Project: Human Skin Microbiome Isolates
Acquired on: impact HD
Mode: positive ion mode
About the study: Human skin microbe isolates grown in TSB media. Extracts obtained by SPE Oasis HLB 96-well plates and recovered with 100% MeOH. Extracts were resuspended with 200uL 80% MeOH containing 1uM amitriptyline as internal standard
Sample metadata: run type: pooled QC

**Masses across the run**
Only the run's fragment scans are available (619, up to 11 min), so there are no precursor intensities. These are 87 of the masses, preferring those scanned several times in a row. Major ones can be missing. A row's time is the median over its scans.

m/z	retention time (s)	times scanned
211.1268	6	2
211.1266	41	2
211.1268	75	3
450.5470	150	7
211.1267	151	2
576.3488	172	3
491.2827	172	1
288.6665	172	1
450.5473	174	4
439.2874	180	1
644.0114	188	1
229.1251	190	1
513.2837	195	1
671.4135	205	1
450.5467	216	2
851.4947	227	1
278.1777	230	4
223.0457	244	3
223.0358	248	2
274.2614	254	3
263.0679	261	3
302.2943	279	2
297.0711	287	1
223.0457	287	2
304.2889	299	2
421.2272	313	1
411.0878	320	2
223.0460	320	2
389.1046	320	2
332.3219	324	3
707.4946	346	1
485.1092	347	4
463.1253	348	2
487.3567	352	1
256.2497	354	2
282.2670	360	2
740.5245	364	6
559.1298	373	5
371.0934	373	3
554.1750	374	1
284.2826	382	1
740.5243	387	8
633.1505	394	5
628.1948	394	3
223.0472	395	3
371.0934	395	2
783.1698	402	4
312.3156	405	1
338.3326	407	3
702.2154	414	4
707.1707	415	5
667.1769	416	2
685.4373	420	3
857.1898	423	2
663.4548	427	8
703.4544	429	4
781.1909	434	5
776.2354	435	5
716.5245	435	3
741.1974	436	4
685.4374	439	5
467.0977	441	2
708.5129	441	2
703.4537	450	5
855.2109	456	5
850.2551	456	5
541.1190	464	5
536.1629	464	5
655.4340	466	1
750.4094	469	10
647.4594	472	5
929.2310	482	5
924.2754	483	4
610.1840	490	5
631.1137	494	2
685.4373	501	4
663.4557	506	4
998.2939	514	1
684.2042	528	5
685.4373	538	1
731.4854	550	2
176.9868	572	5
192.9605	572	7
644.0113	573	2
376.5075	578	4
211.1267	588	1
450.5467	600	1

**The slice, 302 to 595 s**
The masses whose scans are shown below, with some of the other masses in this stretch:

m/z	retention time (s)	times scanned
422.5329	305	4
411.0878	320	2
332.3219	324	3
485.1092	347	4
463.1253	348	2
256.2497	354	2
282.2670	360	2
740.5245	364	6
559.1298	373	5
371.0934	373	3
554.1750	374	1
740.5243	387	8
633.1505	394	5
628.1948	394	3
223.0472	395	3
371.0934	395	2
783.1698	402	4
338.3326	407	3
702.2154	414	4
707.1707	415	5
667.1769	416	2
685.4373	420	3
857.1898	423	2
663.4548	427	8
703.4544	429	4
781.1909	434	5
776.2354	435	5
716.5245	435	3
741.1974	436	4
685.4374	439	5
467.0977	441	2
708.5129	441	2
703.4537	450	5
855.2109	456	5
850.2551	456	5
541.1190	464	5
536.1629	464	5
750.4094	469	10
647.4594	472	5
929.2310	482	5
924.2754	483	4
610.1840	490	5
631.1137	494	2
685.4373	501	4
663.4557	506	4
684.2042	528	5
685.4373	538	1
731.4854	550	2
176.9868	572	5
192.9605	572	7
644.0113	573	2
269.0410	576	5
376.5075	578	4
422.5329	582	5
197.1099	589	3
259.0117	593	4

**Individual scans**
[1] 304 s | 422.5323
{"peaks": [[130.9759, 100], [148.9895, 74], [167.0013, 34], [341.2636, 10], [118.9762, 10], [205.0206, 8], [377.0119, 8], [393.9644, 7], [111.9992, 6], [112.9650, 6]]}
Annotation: Reads as inorganic or metal-containing ion. (p = 0.80)

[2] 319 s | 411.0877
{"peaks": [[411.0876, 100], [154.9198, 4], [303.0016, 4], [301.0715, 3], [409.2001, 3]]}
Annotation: Reads as inorganic or metal-containing ion. This scan alone may not settle the call. (p = 0.77)

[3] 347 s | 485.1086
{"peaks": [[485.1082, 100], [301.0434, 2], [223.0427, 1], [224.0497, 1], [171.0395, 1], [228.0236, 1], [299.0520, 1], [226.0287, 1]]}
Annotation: Reads as siloxane background ion. This scan alone may not settle the call. (p = 0.93)

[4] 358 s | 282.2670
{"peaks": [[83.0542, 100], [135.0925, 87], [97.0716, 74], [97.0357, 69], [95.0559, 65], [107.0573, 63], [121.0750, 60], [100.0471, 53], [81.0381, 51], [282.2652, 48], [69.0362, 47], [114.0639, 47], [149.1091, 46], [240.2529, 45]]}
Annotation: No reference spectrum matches. No formula scored well.

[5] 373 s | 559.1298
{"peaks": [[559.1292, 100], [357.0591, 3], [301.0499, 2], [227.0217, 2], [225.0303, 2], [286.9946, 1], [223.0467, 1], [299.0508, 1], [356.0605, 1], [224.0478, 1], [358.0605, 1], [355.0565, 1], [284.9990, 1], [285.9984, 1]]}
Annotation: Ion formula probably C26H25ClN6NaO3S+. This scan alone may not settle the call. (p = 0.69).
Possible structures for C26H25ClN6O3S [M+Na]+ (probability): 8% N#CCCN(C1CCCC1)S(=O)(=O)c1ccc(Nc2ncc3c(n2)-c2ccc(Cl)cc2NC(=O)C3)cc1; 3% [C-]#[N+]CCN(C1CCCC1)S(=O)(=O)c1ccc(Nc2ncc3c(n2)-c2ccc(Cl)cc2NC(=O)C3)cc1; 89% none of these

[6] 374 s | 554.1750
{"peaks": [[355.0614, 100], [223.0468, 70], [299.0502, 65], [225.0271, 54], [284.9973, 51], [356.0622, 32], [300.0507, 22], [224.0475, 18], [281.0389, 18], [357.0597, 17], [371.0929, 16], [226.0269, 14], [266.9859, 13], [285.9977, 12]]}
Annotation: Ion formula probably C26H29ClN7O3S+. This ion alone may not settle the call. (p = 0.65)

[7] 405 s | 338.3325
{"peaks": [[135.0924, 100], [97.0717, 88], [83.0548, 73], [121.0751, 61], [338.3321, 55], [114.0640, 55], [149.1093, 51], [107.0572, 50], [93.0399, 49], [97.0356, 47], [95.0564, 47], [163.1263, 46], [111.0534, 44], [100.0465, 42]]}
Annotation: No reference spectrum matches. No formula scored well.

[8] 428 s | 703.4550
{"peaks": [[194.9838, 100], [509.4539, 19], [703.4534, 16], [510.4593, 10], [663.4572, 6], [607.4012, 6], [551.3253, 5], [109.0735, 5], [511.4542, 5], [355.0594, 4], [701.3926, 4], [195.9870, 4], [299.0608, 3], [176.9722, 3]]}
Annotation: Ion formula probably C35H69NaO10P+.

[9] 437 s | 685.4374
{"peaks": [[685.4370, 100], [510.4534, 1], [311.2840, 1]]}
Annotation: Ion formula probably C37H67O7P2+. This scan alone may not settle the call.

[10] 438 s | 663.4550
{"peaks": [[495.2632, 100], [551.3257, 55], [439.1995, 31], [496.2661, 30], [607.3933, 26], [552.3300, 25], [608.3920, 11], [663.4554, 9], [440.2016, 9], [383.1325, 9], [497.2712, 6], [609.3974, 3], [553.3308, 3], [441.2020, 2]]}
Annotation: The ion is C42H64O4P+. This scan alone may not settle the call.

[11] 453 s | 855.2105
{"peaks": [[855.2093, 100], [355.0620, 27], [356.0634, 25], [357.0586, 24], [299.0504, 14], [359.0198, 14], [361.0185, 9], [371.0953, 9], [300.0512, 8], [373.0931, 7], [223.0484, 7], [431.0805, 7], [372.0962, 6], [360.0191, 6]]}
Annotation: Ion formula probably C42H40NaO18+. This scan alone may not settle the call.

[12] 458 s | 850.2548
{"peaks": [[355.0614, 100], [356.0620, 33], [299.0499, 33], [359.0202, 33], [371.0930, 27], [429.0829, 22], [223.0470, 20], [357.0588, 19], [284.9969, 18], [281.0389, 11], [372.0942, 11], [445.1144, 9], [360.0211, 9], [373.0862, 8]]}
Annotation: Ion formula probably C42H44NO18+. This ion alone may not settle the call. (p = 0.78)

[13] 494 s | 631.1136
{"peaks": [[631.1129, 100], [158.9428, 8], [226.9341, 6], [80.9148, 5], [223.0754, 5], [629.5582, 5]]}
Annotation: Reads as inorganic or metal-containing ion. (p = 0.65)

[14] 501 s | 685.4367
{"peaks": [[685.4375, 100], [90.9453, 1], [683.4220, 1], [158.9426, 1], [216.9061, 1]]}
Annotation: The ion is C42H63NaO4P+. This ion alone may not settle the call.

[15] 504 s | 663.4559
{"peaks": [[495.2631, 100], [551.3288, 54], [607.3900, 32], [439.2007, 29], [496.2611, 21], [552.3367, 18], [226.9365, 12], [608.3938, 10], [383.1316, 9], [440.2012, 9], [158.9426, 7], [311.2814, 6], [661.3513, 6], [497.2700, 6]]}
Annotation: The ion is C42H64O4P+. This scan alone may not settle the call.

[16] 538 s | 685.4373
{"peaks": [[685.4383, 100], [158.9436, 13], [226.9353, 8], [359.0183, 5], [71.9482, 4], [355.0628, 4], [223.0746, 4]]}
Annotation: Ion formula probably C42H63NaO4P+. This ion alone may not settle the call.

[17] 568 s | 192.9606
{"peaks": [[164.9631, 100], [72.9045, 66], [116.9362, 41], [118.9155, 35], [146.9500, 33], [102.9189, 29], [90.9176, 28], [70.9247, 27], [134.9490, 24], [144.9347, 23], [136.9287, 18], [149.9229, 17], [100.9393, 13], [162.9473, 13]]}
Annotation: Reads as inorganic or metal-containing ion. (p = 0.80)

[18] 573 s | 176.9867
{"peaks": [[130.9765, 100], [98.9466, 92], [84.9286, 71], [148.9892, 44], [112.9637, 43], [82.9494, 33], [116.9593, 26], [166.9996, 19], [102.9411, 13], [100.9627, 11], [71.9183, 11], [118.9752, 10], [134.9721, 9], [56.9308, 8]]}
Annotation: Reads as inorganic or metal-containing ion. (p = 0.80)

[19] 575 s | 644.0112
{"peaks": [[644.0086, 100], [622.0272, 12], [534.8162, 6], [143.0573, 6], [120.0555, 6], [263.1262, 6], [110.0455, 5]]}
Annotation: Reads as inorganic or metal-containing ion. This scan alone may not settle the call. (p = 0.78)

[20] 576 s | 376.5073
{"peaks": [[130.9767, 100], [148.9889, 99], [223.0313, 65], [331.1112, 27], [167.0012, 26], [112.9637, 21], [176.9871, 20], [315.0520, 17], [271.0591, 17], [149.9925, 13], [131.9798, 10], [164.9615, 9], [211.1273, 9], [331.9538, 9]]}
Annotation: Reads as inorganic or metal-containing ion. This scan alone may not settle the call. (p = 0.78)

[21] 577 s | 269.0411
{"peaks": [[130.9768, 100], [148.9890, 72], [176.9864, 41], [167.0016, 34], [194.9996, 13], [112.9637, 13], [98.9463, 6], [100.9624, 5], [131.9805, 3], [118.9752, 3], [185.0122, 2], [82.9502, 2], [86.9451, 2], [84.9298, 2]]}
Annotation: Reads as inorganic or metal-containing ion. (p = 0.80)

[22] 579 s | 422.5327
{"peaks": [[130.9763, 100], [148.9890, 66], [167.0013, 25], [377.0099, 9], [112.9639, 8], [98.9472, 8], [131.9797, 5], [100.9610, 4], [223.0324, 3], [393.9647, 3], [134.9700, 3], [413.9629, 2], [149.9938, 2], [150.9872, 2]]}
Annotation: Reads as inorganic or metal-containing ion. (p = 0.80)

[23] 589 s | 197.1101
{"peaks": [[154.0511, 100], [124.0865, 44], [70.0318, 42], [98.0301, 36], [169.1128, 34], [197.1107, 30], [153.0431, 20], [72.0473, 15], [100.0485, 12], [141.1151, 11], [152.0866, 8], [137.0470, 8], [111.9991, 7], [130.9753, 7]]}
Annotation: Reads as inorganic or metal-containing ion. This scan alone may not settle the call. (p = 0.62)

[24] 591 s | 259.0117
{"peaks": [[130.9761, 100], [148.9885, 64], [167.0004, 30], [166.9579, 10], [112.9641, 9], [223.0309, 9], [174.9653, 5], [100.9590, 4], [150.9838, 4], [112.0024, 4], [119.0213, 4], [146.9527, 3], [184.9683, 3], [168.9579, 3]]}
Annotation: Reads as inorganic or metal-containing ion. This scan alone may not settle the call. (p = 0.69)

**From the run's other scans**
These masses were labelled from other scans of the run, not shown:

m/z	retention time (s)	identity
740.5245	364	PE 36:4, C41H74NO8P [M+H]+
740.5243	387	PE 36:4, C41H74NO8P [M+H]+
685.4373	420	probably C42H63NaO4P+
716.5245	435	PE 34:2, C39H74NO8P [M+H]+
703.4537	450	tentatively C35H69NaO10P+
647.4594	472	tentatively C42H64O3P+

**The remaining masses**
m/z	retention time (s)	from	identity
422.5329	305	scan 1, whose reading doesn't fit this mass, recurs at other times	no label (perhaps background, or a peak's tail)
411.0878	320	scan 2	probably an inorganic or metal-containing ion
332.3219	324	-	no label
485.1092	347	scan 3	probably a siloxane background ion
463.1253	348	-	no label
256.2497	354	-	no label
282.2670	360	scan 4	no label
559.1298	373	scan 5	tentatively C26H25ClN6NaO3S+
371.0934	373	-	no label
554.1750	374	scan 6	tentatively C26H29ClN7O3S+
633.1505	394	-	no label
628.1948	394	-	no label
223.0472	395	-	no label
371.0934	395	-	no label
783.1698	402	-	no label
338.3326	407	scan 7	no label
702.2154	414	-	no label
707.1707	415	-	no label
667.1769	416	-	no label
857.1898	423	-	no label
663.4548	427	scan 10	probably C42H64O4P+
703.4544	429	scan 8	tentatively C35H69NaO10P+
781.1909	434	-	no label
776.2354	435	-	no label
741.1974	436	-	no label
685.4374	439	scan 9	tentatively C37H67O7P2+
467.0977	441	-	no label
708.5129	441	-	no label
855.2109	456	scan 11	tentatively C42H40NaO18+
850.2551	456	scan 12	tentatively C42H44NO18+
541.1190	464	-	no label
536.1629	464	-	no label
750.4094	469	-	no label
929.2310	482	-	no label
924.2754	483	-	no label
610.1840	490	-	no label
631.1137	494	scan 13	probably an inorganic or metal-containing ion
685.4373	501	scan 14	probably C42H63NaO4P+
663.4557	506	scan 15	probably C42H64O4P+
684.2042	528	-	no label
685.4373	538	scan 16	tentatively C42H63NaO4P+
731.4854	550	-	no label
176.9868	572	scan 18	probably an inorganic or metal-containing ion
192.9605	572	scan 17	probably an inorganic or metal-containing ion
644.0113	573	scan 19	probably an inorganic or metal-containing ion
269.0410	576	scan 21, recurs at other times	probably an inorganic or metal-containing ion (perhaps background, or a peak's tail)
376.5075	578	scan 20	probably an inorganic or metal-containing ion
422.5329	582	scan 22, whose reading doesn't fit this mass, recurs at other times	no label (perhaps background, or a peak's tail)
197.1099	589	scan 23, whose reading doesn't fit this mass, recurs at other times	no label (perhaps background, or a peak's tail)
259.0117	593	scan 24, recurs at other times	probably an inorganic or metal-containing ion (perhaps background, or a peak's tail)